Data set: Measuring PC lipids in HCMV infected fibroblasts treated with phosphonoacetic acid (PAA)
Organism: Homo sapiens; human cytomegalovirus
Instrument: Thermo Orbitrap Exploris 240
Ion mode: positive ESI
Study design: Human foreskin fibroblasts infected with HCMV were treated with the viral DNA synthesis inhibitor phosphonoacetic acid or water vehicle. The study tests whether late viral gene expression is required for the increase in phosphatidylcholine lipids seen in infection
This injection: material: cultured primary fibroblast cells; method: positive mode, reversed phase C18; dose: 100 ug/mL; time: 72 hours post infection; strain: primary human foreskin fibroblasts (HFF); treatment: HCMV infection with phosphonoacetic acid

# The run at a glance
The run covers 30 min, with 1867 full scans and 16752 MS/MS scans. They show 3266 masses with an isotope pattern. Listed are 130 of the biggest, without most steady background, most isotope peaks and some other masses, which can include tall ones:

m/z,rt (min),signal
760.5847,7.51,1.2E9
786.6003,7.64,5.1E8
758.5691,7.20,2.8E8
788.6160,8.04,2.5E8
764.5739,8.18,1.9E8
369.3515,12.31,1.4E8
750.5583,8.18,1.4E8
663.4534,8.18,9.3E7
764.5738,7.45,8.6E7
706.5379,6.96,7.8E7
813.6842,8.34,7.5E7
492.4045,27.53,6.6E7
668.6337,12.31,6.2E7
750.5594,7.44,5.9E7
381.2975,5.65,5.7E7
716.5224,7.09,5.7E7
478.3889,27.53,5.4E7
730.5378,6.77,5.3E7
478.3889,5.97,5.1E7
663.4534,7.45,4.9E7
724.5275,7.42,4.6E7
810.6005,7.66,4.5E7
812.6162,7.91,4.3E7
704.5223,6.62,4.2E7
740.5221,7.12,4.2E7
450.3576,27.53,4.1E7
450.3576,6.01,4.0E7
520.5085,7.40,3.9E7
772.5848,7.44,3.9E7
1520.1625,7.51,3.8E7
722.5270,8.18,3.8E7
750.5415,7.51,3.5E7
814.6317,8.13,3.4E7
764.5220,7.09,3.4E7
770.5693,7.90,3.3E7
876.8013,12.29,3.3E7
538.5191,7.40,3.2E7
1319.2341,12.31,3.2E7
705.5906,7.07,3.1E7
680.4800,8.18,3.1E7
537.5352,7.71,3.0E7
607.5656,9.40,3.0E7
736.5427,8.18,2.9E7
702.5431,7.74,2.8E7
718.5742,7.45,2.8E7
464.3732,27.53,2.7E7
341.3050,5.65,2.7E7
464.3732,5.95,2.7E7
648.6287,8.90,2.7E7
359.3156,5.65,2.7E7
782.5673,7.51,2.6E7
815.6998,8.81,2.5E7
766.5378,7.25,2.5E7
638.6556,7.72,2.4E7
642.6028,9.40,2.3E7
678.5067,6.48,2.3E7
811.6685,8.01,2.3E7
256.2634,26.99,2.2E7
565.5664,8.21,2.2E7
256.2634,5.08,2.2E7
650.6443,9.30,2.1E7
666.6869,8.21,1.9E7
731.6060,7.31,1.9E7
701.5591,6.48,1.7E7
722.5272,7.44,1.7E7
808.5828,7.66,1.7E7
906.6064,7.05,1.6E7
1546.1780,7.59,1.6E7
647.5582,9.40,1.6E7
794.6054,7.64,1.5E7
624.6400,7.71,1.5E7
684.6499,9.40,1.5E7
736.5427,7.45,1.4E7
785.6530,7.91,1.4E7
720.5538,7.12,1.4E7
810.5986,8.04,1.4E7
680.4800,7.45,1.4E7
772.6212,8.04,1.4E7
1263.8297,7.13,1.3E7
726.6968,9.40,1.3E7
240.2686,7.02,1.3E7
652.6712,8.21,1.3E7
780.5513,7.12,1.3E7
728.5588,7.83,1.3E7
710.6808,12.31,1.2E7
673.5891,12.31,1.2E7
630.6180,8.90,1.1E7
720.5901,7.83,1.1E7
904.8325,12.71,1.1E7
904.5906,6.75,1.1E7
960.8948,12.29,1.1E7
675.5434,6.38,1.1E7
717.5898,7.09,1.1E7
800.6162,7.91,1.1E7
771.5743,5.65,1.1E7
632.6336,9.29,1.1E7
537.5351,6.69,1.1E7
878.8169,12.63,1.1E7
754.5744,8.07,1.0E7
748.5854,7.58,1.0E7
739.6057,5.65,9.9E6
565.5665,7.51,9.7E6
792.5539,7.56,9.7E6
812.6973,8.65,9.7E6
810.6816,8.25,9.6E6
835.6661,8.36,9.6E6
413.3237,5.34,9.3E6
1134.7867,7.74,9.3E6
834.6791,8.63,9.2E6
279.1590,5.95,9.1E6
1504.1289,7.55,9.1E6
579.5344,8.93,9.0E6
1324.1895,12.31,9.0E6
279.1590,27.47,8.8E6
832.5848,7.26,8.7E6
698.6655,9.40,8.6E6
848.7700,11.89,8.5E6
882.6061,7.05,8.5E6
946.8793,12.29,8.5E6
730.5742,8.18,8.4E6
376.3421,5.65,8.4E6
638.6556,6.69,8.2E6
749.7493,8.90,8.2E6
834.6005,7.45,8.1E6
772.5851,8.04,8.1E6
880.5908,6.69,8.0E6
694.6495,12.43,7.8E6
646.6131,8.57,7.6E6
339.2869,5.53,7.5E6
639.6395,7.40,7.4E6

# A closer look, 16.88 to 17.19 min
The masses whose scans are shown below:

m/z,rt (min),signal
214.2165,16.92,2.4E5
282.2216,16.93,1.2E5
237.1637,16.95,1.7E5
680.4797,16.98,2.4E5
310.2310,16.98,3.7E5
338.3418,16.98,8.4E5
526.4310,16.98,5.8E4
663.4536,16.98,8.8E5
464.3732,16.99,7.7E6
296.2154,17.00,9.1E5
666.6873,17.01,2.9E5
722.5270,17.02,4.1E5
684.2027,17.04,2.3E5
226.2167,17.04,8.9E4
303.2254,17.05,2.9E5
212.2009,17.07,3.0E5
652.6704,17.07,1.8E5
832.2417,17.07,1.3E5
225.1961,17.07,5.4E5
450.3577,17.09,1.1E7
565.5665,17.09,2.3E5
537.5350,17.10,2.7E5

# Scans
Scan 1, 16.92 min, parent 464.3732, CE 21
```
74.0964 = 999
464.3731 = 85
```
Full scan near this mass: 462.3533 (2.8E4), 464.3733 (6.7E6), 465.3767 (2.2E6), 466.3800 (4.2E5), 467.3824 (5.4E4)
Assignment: Best ion formula, uncertain: C28H50NO4+. Confidence 0.78.
Assigned peaks:
74.0964 C4H12N+
464.3731 precursor

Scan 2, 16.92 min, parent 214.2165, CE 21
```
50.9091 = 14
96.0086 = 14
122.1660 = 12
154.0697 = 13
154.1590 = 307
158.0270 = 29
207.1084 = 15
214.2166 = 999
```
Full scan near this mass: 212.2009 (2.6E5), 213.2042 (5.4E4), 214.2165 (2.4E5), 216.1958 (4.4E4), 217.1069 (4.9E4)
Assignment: Ion C13H28NO+, likely [M+H]+ of C13H27NO; structure open. Confidence 0.92.
Assigned peaks:
154.1590 C10H20N+ (loss of C3H8O)
214.2166 precursor

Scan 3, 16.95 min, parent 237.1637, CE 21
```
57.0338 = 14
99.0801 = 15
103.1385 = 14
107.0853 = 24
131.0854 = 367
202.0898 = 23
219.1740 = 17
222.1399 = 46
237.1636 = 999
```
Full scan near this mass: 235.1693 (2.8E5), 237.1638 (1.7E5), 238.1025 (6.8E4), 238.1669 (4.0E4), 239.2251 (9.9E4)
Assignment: Composition C18H21+; not identified further. Confidence 0.99.
Assigned peaks:
107.0853 C8H11+
131.0854 C10H11+
222.1399 C17H18+•
237.1636 precursor

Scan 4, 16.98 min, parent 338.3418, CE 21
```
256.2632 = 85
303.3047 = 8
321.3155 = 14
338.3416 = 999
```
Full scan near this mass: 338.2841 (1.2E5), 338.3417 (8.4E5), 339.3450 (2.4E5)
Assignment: Ion C22H44NO+, likely [M+H]+ of C22H43NO; structure open. Confidence 0.89.
Assigned peaks:
256.2632 C16H34NO+ (loss of C6H10)
303.3047 C22H39+ (loss of H2O + NH3)
321.3155 C22H41O+ (loss of NH3)
338.3416 precursor

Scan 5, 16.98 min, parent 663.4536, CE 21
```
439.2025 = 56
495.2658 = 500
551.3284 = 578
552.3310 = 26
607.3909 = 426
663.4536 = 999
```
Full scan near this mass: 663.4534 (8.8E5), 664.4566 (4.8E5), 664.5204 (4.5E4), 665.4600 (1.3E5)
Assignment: Likely Tris(2,4-di-tert-butylphenyl)phosphate, CC(C)(C)c1ccc(OP(=O)(Oc2ccc(C(C)(C)C)cc2C(C)(C)C)Oc2ccc(C(C)(C)C)cc2C(C)(C)C)c(C(C)(C)C)c1 (C42H63O4P, [M+H]+). Confidence 0.81.
Assigned peaks:
439.2025 C26H32O4P+
495.2658 C30H40O4P+
551.3284 C34H48O4P+
607.3909 C38H56O4P+ (loss of C4H8)
663.4536 precursor
Structure candidates for C42H63O4P [M+H]+, most likely first:
0.81 Tris(2,4-di-tert-butylphenyl)phosphate, CC(C)(C)c1ccc(OP(=O)(Oc2ccc(C(C)(C)C)cc2C(C)(C)C)Oc2ccc(C(C)(C)C)cc2C(C)(C)C)c(C(C)(C)C)c1
0.19 not listed

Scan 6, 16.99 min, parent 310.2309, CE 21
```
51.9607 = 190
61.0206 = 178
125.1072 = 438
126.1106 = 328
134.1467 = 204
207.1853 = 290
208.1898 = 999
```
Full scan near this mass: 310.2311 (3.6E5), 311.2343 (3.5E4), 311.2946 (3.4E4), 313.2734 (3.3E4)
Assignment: Best ion formula, uncertain: C17H32N3S+. A better scan would help confirm this. Much of the strong signal is not assigned to this ion.

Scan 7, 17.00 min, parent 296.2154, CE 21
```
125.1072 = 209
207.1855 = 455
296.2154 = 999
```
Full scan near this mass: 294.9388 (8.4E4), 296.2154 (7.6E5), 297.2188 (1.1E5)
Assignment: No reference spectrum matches. Ranked ion formulas (unconfirmed): C16H30N3S+ 0.84. If right, neutral C16H29N3S, [M+H]+. Under C16H30N3S+: fragment formulas: 207.1855 C13H23N2+, 125.1072 C7H13N2+.

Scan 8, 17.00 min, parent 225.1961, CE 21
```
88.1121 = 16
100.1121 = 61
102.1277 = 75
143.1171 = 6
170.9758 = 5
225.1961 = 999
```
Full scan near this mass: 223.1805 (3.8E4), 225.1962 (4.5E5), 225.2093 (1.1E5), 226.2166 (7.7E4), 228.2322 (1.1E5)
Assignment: C13H24N2O, seen as [M+H]+; assigned to Dicyclohexylurea, O=C(NC1CCCCC1)NC1CCCCC1. Confidence 0.92. Likely class: Organic carbonic acids and derivatives.
Assigned peaks:
88.1121 C5H14N+
100.1121 C6H14N+
102.1277 C6H16N+
143.1171 C7H15N2O+ (loss of C6H10)
225.1961 precursor
Structure candidates for C13H24N2O [M+H]+, most likely first:
0.92 Dicyclohexylurea, O=C(NC1CCCCC1)NC1CCCCC1
0.08 not listed

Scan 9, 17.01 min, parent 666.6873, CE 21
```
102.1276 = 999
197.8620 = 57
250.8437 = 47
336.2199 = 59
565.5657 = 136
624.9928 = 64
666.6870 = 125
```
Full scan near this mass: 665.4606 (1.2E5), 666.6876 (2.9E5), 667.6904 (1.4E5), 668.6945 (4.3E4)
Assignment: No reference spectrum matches. Ranked ion formulas (unconfirmed): C42H88N3O2+ 0.35.

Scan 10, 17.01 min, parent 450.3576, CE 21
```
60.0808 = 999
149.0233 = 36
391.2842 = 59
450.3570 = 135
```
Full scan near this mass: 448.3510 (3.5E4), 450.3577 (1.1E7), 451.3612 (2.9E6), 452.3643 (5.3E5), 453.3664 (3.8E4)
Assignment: Composition C27H48NO4+; not identified further. Confidence 0.97.
Assigned peaks:
60.0808 C3H10N+
391.2842 C24H39O4+ (loss of C3H9N)
450.3570 precursor

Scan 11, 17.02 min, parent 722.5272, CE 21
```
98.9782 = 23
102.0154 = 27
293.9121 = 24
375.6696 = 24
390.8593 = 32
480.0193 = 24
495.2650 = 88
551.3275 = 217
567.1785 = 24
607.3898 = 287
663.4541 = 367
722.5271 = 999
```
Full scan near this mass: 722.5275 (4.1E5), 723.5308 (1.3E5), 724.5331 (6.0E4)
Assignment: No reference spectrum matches. Ranked ion formulas (unconfirmed): C45H73NO4P+ 0.20. Precursor loses C3H9N to 663.4541.

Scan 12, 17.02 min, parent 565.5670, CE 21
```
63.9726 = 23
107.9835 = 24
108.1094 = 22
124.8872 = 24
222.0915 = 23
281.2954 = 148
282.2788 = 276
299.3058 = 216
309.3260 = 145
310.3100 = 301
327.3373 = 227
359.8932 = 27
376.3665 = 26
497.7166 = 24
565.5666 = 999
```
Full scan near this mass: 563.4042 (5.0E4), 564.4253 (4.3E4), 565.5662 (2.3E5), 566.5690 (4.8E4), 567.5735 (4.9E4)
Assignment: Likely N-[2-(hexadecanoylamino)ethyl]octadecanamide, CCCCCCCCCCCCCCCCCC(=O)NCCNC(=O)CCCCCCCCCCCCCCC or a close isomer (C36H72N2O2, [M+H]+). Confidence 0.72.
Assigned peaks:
281.2954 C18H37N2+
282.2788 C18H36NO+
299.3058 C18H39N2O+
309.3260 C20H41N2+
310.3100 C20H40NO+
327.3373 C20H43N2O+
565.5666 precursor

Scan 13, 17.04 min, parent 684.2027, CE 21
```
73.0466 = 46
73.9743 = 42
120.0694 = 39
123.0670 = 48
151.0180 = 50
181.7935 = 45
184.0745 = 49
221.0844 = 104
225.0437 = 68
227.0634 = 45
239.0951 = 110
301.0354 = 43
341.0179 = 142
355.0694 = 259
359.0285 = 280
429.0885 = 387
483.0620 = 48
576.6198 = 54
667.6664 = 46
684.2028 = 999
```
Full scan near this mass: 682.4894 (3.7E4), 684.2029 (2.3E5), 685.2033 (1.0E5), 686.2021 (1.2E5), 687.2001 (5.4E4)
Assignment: Reads as siloxane background ion. Confidence 0.95.

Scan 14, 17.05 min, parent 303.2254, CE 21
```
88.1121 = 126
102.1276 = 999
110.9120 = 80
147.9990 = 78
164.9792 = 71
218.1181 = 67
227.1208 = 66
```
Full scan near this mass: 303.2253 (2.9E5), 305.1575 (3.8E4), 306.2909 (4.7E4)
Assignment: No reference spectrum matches. No formula scored well.

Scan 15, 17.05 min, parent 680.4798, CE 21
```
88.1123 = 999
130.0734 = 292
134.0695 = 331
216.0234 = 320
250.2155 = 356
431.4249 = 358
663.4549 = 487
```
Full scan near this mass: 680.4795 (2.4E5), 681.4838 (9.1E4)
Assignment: Composition C42H67NO4P+; not identified further. Another ion of the same compound would help confirm this. Confidence 0.93.
Assigned peaks:
250.2155 C16H28NO+
431.4249 C30H55O+
663.4549 C42H64O4P+ (loss of NH3)

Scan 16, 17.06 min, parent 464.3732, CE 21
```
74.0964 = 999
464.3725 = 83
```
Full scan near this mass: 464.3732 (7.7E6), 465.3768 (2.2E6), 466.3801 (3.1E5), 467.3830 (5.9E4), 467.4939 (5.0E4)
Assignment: Best ion formula, uncertain: C28H50NO4+. Confidence 0.78.
Assigned peaks:
74.0964 C4H12N+
464.3725 precursor

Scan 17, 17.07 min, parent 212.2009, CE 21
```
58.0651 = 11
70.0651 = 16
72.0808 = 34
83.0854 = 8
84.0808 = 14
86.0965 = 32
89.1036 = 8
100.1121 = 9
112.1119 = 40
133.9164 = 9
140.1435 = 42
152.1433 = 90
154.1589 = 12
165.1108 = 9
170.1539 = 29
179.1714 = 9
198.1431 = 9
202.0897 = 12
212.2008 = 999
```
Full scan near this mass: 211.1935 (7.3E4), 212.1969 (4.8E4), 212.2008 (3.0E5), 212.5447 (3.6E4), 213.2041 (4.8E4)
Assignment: Composition C13H26NO+; not identified further. Confidence 0.99.
Assigned peaks:
58.0651 C3H8N+
70.0651 C4H8N+
72.0808 C4H10N+
83.0854 C6H11+
84.0808 C5H10N+
86.0965 C5H12N+
100.1121 C6H14N+
112.1119 C7H14N+
140.1435 C9H18N+ (loss of C4H8O)
152.1433 C10H18N+ (loss of C3H8O)
154.1589 C10H20N+ (loss of C3H6O)
170.1539 C10H20NO+ (loss of C3H6)
212.2008 precursor

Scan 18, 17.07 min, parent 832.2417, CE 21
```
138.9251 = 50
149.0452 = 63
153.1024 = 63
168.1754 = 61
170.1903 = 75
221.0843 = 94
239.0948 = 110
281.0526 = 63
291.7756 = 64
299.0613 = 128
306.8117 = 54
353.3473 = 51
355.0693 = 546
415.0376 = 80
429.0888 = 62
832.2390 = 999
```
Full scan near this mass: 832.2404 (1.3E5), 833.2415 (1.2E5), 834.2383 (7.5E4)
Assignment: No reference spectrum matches. No formula scored well.

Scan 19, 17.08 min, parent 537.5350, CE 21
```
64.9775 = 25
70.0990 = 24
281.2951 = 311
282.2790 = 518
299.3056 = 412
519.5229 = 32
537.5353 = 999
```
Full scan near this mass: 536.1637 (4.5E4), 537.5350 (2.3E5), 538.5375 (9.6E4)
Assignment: Composition C34H69N2O2+; not identified further. Confidence 1.00.
Assigned peaks:
281.2951 C18H37N2+
282.2790 C18H36NO+
299.3056 C18H39N2O+
537.5353 precursor

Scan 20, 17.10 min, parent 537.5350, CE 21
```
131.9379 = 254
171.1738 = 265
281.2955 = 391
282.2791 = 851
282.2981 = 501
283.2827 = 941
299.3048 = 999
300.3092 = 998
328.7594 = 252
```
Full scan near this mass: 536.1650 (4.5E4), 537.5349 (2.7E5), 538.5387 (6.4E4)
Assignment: Composition C34H69N2O2+; not identified further. A better scan would help confirm this. Much of the strong signal is not assigned to this ion.

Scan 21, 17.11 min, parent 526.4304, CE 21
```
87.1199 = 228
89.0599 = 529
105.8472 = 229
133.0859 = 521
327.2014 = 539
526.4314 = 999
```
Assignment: Ion C27H60NO8+, likely [M+NH4]+ of C27H56O8; structure open. A better scan would help confirm this. Confidence 0.90.
Assigned peaks:
327.2014 C14H31O8+
526.4314 precursor
Structure candidates for C27H56O8 [M+NH4]+, most likely first:
0.27 CCCCCCCCCCCCCOCCOCCOCCOCCOCCOCCOCCO
0.06 CC(C)CCCCCCCCCCOCCOCCOCCOCCOCCOCCOCCO
0.04 CCCCCCCCCCCC(C)OCCOCCOCCOCCOCCOCCOCCO (in silico)
0.63 not listed

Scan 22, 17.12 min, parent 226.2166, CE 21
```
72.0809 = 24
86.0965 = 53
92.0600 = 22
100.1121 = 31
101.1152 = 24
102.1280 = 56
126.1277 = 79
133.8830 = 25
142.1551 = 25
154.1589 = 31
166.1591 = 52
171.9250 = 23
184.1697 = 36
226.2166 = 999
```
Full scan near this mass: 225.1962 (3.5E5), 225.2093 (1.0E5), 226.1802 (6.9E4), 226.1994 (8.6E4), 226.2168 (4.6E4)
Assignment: Best ion formula, uncertain: C14H28NO+. Confidence 0.84. The spectrum may be mixed.
Assigned peaks:
72.0809 C4H10N+
86.0965 C5H12N+
100.1121 C6H14N+
102.1280 C6H16N+
126.1277 C8H16N+
154.1589 C10H20N+ (loss of C4H8O)
166.1591 C11H20N+ (loss of C3H8O)
184.1697 C11H22NO+ (loss of C3H6)
226.2166 precursor

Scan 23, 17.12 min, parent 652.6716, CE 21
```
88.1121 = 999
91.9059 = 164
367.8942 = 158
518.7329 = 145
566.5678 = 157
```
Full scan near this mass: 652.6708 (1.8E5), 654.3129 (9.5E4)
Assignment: Reads as inorganic or metal-containing ion. Confidence 0.65.

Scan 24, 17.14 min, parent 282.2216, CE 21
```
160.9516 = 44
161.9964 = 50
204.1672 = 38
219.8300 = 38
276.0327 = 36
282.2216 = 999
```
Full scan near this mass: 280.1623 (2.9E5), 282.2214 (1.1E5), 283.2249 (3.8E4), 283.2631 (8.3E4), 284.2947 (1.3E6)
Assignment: Best ion formula, uncertain: C20H28N+.

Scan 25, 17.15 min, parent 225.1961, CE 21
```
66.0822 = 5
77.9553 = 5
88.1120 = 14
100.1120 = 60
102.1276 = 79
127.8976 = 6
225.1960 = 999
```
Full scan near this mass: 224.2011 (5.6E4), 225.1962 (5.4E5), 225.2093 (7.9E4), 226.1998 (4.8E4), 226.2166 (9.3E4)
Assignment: C13H24N2O, seen as [M+H]+; assigned to Dicyclohexylurea, O=C(NC1CCCCC1)NC1CCCCC1. Confidence 0.92.
Assigned peaks:
88.1120 C5H14N+
100.1120 C6H14N+
102.1276 C6H16N+
225.1960 precursor
Structure candidates for C13H24N2O [M+H]+, most likely first:
0.92 Dicyclohexylurea, O=C(NC1CCCCC1)NC1CCCCC1
0.08 not listed

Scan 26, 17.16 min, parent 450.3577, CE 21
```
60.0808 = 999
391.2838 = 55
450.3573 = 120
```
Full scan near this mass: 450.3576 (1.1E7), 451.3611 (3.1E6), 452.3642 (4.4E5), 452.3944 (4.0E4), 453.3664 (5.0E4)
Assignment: Composition C27H48NO4+; not identified further. Confidence 0.97.
Assigned peaks:
60.0808 C3H10N+
391.2838 C24H39O4+ (loss of C3H9N)
450.3573 precursor

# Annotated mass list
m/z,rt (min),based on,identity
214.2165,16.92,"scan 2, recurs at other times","probably C13H27NO [M+H]+ (perhaps background, or a peak's tail)"
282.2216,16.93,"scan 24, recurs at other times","tentatively C20H28N+ (perhaps background, or a peak's tail)"
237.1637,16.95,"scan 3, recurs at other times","C18H21+ (perhaps background, or a peak's tail)"
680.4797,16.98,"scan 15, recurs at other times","probably C42H67NO4P+ (perhaps background, or a peak's tail)"
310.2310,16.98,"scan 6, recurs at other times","tentatively C17H32N3S+ (the spectrum may be mixed) (perhaps background, or a peak's tail)"
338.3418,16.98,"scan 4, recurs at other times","probably C22H43NO [M+H]+ (perhaps background, or a peak's tail)"
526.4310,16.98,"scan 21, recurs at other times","probably C27H56O8 [M+NH4]+ (perhaps background, or a peak's tail)"
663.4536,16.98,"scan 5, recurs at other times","likely Tris(2,4-di-tert-butylphenyl)phosphate, C42H63O4P [M+H]+, usually a lab contaminant (perhaps background, or a peak's tail)"
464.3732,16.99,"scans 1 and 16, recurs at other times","tentatively C28H50NO4+ (perhaps background, or a peak's tail)"
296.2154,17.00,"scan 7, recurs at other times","unknown (perhaps background, or a peak's tail)"
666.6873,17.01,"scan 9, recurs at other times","unknown (perhaps background, or a peak's tail)"
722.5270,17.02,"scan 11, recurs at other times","unknown (perhaps background, or a peak's tail)"
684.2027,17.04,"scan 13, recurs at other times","probably a siloxane background ion (perhaps background, or a peak's tail)"
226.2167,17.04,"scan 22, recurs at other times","tentatively C14H28NO+ (the spectrum may be mixed) (perhaps background, or a peak's tail)"
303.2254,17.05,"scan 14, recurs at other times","unknown (perhaps background, or a peak's tail)"
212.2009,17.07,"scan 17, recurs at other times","C13H26NO+ (perhaps background, or a peak's tail)"
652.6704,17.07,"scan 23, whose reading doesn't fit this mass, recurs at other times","unknown (perhaps background, or a peak's tail)"
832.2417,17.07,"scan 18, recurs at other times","unknown (perhaps background, or a peak's tail)"
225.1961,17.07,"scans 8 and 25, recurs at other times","Dicyclohexylurea, C13H24N2O [M+H]+, usually a lab contaminant (perhaps background, or a peak's tail)"
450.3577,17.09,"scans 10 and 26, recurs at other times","C27H48NO4+ (perhaps background, or a peak's tail)"
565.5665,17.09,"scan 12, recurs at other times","likely N-[2-(hexadecanoylamino)ethyl]octadecanamide or an isomer, C36H72N2O2 [M+H]+, usually a lab contaminant (perhaps background, or a peak's tail)"
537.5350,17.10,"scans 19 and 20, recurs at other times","C34H69N2O2+ (perhaps background, or a peak's tail)"